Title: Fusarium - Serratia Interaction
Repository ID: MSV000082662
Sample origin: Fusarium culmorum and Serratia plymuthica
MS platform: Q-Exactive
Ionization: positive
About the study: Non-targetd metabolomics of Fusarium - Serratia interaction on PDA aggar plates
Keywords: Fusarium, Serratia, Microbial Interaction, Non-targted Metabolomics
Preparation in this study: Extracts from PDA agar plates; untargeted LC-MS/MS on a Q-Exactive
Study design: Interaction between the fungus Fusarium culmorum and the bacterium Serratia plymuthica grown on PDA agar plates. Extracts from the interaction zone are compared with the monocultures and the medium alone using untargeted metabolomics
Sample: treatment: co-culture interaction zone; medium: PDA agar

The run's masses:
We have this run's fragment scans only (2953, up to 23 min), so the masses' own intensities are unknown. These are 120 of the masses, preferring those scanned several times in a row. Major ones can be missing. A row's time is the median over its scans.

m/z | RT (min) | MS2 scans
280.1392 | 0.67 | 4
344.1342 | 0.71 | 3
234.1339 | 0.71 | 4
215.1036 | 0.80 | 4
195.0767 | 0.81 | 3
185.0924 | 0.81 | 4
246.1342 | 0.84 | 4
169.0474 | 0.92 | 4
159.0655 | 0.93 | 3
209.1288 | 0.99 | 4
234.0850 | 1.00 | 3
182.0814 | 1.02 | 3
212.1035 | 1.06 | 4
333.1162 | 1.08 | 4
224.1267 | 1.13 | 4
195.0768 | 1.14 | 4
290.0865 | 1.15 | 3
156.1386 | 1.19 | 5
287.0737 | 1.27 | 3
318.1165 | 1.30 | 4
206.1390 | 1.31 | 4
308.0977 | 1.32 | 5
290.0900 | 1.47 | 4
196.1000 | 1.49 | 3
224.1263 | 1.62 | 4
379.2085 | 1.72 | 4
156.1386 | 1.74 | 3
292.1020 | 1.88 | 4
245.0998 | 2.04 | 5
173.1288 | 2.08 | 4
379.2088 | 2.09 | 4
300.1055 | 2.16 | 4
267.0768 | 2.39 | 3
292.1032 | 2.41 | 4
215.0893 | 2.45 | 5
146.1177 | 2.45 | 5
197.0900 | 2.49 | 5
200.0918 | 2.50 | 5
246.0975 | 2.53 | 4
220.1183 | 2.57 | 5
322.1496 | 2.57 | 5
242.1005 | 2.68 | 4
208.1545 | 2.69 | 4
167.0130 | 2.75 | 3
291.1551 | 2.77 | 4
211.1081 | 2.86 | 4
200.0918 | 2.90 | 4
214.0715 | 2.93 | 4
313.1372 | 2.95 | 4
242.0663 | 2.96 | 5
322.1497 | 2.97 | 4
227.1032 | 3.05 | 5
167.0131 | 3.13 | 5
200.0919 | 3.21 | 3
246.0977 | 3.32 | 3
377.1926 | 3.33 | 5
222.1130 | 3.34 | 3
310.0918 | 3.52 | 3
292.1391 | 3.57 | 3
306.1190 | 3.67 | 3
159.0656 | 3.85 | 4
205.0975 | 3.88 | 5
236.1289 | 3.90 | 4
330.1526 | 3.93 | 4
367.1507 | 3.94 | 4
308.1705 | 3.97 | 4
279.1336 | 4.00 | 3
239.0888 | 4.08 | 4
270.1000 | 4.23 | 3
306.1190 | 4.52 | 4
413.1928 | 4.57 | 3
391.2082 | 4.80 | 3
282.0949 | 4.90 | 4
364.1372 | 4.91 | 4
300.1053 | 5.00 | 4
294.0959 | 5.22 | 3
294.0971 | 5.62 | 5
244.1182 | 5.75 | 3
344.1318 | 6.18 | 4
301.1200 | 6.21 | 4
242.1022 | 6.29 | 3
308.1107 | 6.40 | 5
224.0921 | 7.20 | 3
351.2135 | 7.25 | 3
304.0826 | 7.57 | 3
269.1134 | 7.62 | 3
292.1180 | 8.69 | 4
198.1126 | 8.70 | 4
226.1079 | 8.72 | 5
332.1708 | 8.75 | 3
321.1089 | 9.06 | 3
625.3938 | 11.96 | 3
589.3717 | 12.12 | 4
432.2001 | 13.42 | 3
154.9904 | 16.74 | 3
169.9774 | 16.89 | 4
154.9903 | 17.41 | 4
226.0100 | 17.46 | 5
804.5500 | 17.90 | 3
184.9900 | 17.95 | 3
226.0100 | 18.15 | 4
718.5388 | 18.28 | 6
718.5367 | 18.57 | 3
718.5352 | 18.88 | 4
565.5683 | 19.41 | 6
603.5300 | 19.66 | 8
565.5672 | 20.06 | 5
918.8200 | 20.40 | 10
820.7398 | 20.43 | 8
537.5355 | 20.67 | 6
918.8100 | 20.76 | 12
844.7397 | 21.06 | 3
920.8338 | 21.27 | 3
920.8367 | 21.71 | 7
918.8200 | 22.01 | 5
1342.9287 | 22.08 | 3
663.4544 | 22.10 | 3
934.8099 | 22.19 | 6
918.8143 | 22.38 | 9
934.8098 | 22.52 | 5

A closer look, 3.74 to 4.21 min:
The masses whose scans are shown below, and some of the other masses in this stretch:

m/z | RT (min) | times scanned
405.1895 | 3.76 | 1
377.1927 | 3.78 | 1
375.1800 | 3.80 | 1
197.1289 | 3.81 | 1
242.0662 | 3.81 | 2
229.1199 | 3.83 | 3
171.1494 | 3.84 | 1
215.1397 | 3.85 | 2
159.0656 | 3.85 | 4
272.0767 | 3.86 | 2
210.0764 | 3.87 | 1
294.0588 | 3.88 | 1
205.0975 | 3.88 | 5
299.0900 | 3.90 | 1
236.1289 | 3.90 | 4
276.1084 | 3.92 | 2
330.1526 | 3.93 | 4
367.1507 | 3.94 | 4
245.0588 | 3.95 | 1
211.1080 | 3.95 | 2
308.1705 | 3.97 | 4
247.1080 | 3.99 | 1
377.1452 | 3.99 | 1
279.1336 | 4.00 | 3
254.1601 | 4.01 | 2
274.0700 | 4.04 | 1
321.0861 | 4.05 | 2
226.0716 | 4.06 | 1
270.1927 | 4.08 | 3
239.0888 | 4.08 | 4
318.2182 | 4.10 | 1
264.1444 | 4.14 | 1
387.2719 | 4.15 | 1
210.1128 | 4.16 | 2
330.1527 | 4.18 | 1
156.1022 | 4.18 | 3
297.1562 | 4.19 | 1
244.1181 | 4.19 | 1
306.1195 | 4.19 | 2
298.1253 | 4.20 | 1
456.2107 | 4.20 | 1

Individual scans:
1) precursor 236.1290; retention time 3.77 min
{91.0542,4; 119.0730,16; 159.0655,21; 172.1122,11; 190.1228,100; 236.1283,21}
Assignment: Fragment formulas: 190.1228 C12H16NO+, 172.1122 C12H14N+, 91.0542 C7H7+. C13H18NO3+; most likely C13H17NO3 as [M+H]+. No structure assigned.
Possible structures for C13H17NO3 [M+H]+ (probability):
- CCc1ccccc1OC(=O)C1CC(O)CN1: 11%
- something else: 89%

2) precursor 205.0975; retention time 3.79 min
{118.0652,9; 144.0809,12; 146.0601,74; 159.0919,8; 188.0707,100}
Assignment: Assigned ions: 188.0707 C11H10NO2+, 146.0601 C9H8NO+, 144.0809 C10H10N+, 118.0652 C8H8N+. Putatively Tryptophan (C11H12N2O2, [M+H]+): NC(Cc1c[nH]c2ccccc12)C(=O)O The spectrum does not separate it from O=C(O)CNCc1c[nH]c2ccccc12.

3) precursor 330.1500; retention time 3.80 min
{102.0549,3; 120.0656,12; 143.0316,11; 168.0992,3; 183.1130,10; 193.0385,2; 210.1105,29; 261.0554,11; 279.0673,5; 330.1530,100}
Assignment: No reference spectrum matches. Formula: undetermined. Low-mass fragments fit 120.0656 C4H10NO3+, 102.0549 C4H8NO2+.

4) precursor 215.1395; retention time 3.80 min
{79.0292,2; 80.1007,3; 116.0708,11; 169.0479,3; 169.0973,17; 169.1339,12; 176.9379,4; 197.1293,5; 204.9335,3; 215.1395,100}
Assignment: Fragments: 169.1339 C9H17N2O+, 169.0973 C8H13N2O2+. Ion formula C10H19N2O3+; adduct and structure open. Likely class: Carboxylic acids and derivatives.

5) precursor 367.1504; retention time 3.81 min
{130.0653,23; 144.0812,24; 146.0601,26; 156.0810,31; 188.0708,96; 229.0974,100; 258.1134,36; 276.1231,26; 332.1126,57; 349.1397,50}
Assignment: Peaks explained: 332.1126 C17H18NO6+, 258.1134 C15H16NO3+, 229.0974 C13H13N2O2+, 188.0708 C11H10NO2+. [M+H]+ of C17H22N2O7. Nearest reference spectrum 1-beta-D-Glucopyranosyl-L-tryptophan, O1C(CO)C(O)C(O)C(O)C1n1cc(CC(N)C(=O)O)c2ccccc21; the fit is partial, so an isomer is as likely.

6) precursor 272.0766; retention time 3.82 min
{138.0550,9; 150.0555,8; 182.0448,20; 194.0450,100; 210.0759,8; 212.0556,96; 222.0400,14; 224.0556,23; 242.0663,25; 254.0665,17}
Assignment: Peaks explained: 212.0556 C9H10NO5+, 194.0450 C9H8NO4+. C11H14NO7+; most likely C11H13NO7 as [M+H]+. No structure assigned.

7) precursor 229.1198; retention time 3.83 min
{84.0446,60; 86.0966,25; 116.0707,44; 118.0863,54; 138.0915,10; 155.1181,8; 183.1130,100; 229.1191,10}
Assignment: Neutral losses: CH2O2 (formic acid (or H2O + CO)) to 183.1130. C10H16N2O4, [M+H]+: Pyroglutamylvaline or an isomer (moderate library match). CC(C)C(NC(=O)C1CCC(=O)N1)C(=O)O

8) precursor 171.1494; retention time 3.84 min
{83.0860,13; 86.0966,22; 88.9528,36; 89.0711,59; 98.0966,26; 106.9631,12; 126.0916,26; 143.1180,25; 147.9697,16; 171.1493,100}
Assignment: Peaks explained: 126.0916 C7H12NO+, 89.0711 C3H9N2O+. C9H19N2O+; most likely C9H18N2O as [M+H]+. No structure assigned.

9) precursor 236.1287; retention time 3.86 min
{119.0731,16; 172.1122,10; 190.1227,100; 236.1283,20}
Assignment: Assigned ions: 190.1227 C12H16NO+, 172.1122 C12H14N+. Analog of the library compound (CC(O)CNC(Cc1ccccc1)C(=O)O); mass difference +12.0000, +C. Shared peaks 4, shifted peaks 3. Formula C13H17NO3, [M+H]+. Treat the relationship as a lead only.

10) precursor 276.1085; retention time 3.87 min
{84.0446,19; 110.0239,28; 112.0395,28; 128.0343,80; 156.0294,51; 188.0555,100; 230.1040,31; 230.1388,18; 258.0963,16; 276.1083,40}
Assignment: Assigned ions: 188.0555 C7H10NO5+, 156.0294 C6H6NO4+, 128.0343 C5H6NO3+, 112.0395 C5H6NO2+, 110.0239 C5H4NO2+, 84.0446 C4H6NO+. Ion formula C11H18NO7+; adduct and structure open.

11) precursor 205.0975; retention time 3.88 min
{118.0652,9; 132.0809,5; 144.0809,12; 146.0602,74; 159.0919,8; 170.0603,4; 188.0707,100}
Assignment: Losses: H3N (ammonia) to 188.0707. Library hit: Tryptophan; C11H12N2O2; [M+H]+; NC(Cc1c[nH]c2ccccc12)C(=O)O. The spectrum does not separate it from O=C(O)CNCc1c[nH]c2ccccc12.

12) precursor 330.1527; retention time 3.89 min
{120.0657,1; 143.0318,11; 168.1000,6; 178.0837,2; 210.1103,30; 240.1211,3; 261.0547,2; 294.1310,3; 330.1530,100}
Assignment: Peaks explained: 240.1211 C10H19NNaO4+, 210.1103 C9H17NNaO3+, 178.0837 C8H13NNaO2+, 168.1000 C7H15NNaO2+, 143.0318 C4H8NaO4+, 120.0657 C4H10NO3+. C13H25NNaO7+; most likely C13H25NO7 as [M+Na]+. No structure assigned.

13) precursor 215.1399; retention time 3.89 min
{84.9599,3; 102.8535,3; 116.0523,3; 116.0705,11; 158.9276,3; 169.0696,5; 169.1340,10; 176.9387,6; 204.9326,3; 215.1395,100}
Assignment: Fragment formulas: 169.1340 C9H17N2O+, 116.0705 C5H10NO2+. Tentative composition C10H19N2O3+.

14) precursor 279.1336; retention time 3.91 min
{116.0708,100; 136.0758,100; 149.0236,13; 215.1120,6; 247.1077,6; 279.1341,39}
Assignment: Assigned ions: 149.0236 C8H5O3+, 136.0758 C8H10NO+, 116.0708 C5H10NO2+. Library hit: tyrosyl-proline; C14H18N2O4; [M+H]+; NC(Cc1ccc(O)cc1)C(=O)N1CCCC1C(=O)O.

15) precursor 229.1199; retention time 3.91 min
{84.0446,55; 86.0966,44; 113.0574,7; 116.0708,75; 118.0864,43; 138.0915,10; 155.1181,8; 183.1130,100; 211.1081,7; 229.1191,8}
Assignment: Fragments: 183.1130 C9H15N2O2+, 138.0915 C8H12NO+, 118.0864 C5H12NO2+, 116.0708 C5H10NO2+, 86.0966 C5H12N+, 84.0446 C4H6NO+. Tentative: Pyroglutamylvaline (C10H16N2O4, [M+H]+), CC(C)C(NC(=O)C1CCC(=O)N1)C(=O)O, or a close isomer.

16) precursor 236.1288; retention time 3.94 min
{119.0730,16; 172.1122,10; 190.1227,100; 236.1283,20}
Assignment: Assigned ions: 190.1227 C12H16NO+, 172.1122 C12H14N+. C13H18NO3+; most likely C13H17NO3 as [M+H]+. No structure assigned.
Possible structures for C13H17NO3 [M+H]+ (probability):
- CC(=O)C(C)NC(Cc1ccccc1)C(=O)O (in silico): 19%
- something else: 81%

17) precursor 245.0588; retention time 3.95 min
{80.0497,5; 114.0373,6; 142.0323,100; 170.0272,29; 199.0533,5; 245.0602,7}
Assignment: Assigned ions: 199.0533 C8H11N2O2S+, 170.0272 C7H8NO2S+, 142.0323 C6H8NOS+, 114.0373 C5H8NS+. C9H13N2O4S+; most likely C9H12N2O4S as [M+H]+. No structure assigned. Likely class: Carboxylic acids and derivatives.
Possible structures for C9H12N2O4S [M+H]+ (probability):
- O=C(O)CNC(=O)C1CSC2CCC(=O)N21 (in silico): 13%
- Cc1sc(=O)n(CC(=O)NCC(=O)O)c1C: 6%
- something else: 81%

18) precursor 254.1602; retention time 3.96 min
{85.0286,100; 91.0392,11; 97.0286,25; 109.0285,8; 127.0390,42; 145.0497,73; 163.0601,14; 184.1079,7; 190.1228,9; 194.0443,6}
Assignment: Fragment formulas: 127.0390 C6H7O3+, 97.0286 C5H5O2+, 91.0392 C3H7O3+, 85.0286 C4H5O2+. C10H24NO6+; most likely C10H20O6 as [M+NH4]+. No structure assigned.
Possible structures for C10H20O6 [M+NH4]+ (probability):
- Butyl-a-glucopyranoside, CCCCOC1OC(CO)C(O)C(O)C1O: 15%
- 2-butan-2-yloxy-6-(hydroxymethyl)oxane-3,4,5-triol, CCC(C)OC1OC(CO)C(O)C(O)C1O: 9%
- 2-(hydroxymethyl)-6-(2-methylpropoxy)oxane-3,4,5-triol, CC(C)COC1OC(CO)C(O)C(O)C1O: 7%
- n-butyl-beta-d-fructopyranoside, CCCCOC1(CO)OCC(O)C(O)C1O: 3%
- something else: 66%

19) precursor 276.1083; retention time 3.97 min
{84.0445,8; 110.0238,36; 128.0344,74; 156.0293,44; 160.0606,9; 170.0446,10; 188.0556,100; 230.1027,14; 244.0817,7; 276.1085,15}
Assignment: Assigned product ions: 230.1027 C10H16NO5+, 188.0556 C7H10NO5+, 170.0446 C7H8NO4+, 156.0293 C6H6NO4+, 128.0344 C5H6NO3+, 110.0238 C5H4NO2+. Ion formula C11H18NO7+; adduct and structure open.

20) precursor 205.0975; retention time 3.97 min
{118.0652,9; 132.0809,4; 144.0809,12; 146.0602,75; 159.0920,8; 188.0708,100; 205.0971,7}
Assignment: Putatively Tryptophan (C11H12N2O2, [M+H]+): NC(Cc1c[nH]c2ccccc12)C(=O)O Could also be O=C(O)CNCc1c[nH]c2ccccc12.

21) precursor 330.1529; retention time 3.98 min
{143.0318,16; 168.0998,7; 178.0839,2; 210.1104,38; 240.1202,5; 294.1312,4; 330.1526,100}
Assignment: Peaks explained: 210.1104 C9H17NNaO3+, 168.0998 C7H15NNaO2+, 143.0318 C4H8NaO4+. C13H25NNaO7+; most likely C13H25NO7 as [M+Na]+. No structure assigned.

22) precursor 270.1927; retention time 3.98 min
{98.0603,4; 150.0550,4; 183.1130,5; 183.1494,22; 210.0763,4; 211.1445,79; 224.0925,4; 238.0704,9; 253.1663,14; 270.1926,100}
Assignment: Assigned product ions: 211.1445 C11H19N2O2+, 183.1494 C10H19N2O+. C12H24N5O2+; most likely C12H23N5O2 as [M+H]+. No structure assigned.
Possible structures for C12H23N5O2 [M+H]+ (probability):
- cyclo(L-Leu-Arg), CC(C)CC1NC(=O)C(CCCNC(=N)N)NC1=O: 42%
- CCC(C)C1NC(=O)C(CCCNC(=N)N)NC1=O (in silico): 8%
- something else: 50%

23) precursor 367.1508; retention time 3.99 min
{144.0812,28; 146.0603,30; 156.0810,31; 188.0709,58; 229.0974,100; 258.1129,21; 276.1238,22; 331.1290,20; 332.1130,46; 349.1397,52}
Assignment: Tentative: 1-beta-D-Glucopyranosyl-L-tryptophan (C17H22N2O7, [M+H]+), NC(Cc1cn(C2OC(CO)C(O)C(O)C2O)c2ccccc12)C(=O)O, or a close isomer.

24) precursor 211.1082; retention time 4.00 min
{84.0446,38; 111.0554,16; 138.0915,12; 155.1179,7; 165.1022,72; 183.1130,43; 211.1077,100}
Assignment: Fragment formulas: 183.1130 C9H15N2O2+, 165.1022 C9H13N2O+. Ion formula C10H15N2O3+; adduct and structure open.

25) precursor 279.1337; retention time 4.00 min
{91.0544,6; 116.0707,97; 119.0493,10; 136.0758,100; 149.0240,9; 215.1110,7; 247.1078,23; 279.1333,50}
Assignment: [M+H]+ of tyrosyl-proline (C14H18N2O4); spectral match. NC(Cc1ccc(O)cc1)C(=O)N1CCCC1C(=O)O

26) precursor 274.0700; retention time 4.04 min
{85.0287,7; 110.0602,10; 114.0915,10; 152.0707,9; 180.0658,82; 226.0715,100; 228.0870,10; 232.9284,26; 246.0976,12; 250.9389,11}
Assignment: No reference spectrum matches. Ranked ion formulas (unconfirmed): C14H12NO5+ 0.45. Low-mass fragments fit 85.0287 C4H5O2+.

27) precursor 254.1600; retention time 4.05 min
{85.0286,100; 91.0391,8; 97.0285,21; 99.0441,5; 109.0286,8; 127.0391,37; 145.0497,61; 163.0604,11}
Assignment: Peaks explained: 127.0391 C6H7O3+, 97.0285 C5H5O2+, 91.0391 C3H7O3+, 85.0286 C4H5O2+. C10H24NO6+; most likely C10H20O6 as [M+NH4]+. No structure assigned.
Possible structures for C10H20O6 [M+NH4]+ (probability):
- Butyl-a-glucopyranoside, CCCCOC1OC(CO)C(O)C(O)C1O: 15%
- 2-butan-2-yloxy-6-(hydroxymethyl)oxane-3,4,5-triol, CCC(C)OC1OC(CO)C(O)C(O)C1O: 9%
- 2-(hydroxymethyl)-6-(2-methylpropoxy)oxane-3,4,5-triol, CC(C)COC1OC(CO)C(O)C(O)C1O: 7%
- n-butyl-beta-d-fructopyranoside, CCCCOC1(CO)OCC(O)C(O)C1O: 3%
- something else: 66%

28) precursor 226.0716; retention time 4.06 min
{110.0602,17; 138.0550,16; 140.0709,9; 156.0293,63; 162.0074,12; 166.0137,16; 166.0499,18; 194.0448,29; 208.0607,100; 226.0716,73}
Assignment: Assigned ions: 208.0607 C10H10NO4+, 194.0448 C9H8NO4+, 156.0293 C6H6NO4+. Tentative composition C10H12NO5+.

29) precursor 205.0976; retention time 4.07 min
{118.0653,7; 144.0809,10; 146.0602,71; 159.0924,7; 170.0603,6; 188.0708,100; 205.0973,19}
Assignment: Assigned ions: 188.0708 C11H10NO2+, 170.0603 C11H8NO+, 159.0924 C10H11N2+, 146.0602 C9H8NO+, 144.0809 C10H10N+, 118.0653 C8H8N+. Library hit: Tryptophan; C11H12N2O2; [M+H]+; NC(Cc1c[nH]c2ccccc12)C(=O)O. Alternative with the same formula: O=C(O)CNCc1c[nH]c2ccccc12.

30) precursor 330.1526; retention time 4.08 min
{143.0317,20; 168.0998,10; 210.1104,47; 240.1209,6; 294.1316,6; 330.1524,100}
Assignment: Assigned product ions: 240.1209 C10H19NNaO4+, 210.1104 C9H17NNaO3+, 168.0998 C7H15NNaO2+, 143.0317 C4H8NaO4+. C13H25NNaO7+; most likely C13H25NO7 as [M+Na]+. No structure assigned.

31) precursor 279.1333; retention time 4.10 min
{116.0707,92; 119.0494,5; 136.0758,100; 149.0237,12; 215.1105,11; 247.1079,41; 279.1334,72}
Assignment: Assigned product ions: 136.0758 C8H10NO+, 116.0707 C5H10NO2+. Ion formula C14H19N2O4+; adduct and structure open. Likely class: Carboxylic acids and derivatives.

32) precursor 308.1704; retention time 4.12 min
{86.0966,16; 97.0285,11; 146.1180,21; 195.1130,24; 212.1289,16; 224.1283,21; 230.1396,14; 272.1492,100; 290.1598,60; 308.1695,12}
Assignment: This mass peaks at the same time as that of scan 12, and the two masses fit one molecule, C13H25NO7, as [M+Na]+ there and [M+H]+ here. The ion is then C13H26NO7+.

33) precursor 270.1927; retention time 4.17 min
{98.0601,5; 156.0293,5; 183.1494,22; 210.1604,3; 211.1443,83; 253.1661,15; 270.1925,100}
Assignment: Fragments: 211.1443 C11H19N2O2+, 183.1494 C10H19N2O+. Ion formula C12H24N5O2+; adduct and structure open.

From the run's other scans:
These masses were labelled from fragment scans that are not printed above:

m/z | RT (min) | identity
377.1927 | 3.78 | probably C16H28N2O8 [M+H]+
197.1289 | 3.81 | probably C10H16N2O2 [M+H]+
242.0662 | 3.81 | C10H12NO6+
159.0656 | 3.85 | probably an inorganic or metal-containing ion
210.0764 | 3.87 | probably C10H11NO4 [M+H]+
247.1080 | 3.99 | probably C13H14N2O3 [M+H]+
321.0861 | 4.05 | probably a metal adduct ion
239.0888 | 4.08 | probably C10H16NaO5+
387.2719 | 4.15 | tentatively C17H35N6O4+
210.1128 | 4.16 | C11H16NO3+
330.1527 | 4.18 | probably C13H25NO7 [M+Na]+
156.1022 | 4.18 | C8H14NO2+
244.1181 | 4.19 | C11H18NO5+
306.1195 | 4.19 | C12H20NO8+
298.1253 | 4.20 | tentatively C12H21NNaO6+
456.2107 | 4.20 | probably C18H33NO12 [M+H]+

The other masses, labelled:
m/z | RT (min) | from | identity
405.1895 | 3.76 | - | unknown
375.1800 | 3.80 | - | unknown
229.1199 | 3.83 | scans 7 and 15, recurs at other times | tentatively Pyroglutamylvaline or an isomer, C10H16N2O4 [M+H]+ (perhaps background, or a peak's tail)
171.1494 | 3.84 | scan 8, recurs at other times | probably C9H18N2O [M+H]+ (perhaps background, or a peak's tail)
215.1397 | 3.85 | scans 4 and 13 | C10H19N2O3+
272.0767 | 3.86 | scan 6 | probably C11H13NO7 [M+H]+
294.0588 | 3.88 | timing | probably [M+Na]+ of the molecule that gives 272.0767 (C11H13NO7)
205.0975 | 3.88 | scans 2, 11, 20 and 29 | putatively Tryptophan or an isomer, C11H12N2O2 [M+H]+
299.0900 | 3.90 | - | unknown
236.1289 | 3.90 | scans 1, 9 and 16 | probably C13H17NO3 [M+H]+
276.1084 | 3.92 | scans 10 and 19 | C11H18NO7+
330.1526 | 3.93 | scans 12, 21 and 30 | probably C13H25NO7 [M+Na]+
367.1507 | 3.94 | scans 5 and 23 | tentatively 1-beta-D-Glucopyranosyl-L-tryptophan or an isomer, C17H22N2O7 [M+H]+
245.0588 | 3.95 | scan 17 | probably C9H12N2O4S [M+H]+
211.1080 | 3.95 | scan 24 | C10H15N2O3+
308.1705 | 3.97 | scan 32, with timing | probably [M+H]+ of the molecule that gives 330.1526 (C13H25NO7)
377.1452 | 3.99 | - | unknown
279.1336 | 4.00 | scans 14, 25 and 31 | putatively tyrosyl-proline, C14H18N2O4 [M+H]+
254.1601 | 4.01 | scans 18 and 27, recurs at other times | probably C10H20O6 [M+NH4]+ (perhaps background, or a peak's tail)
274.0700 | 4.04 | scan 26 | unknown
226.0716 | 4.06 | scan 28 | tentatively C10H12NO5+
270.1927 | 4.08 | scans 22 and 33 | probably C12H23N5O2 [M+H]+
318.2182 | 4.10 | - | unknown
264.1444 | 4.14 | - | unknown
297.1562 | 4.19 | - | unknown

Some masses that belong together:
- At 3.86 min, 2 masses probably come from one molecule, C11H13NO7: 272.0767 [M+H]+ and 294.0588 [M+Na]+.
- At 3.93 min, 2 masses probably come from one molecule, C13H25NO7: 330.1526 [M+Na]+ and 308.1705 [M+H]+.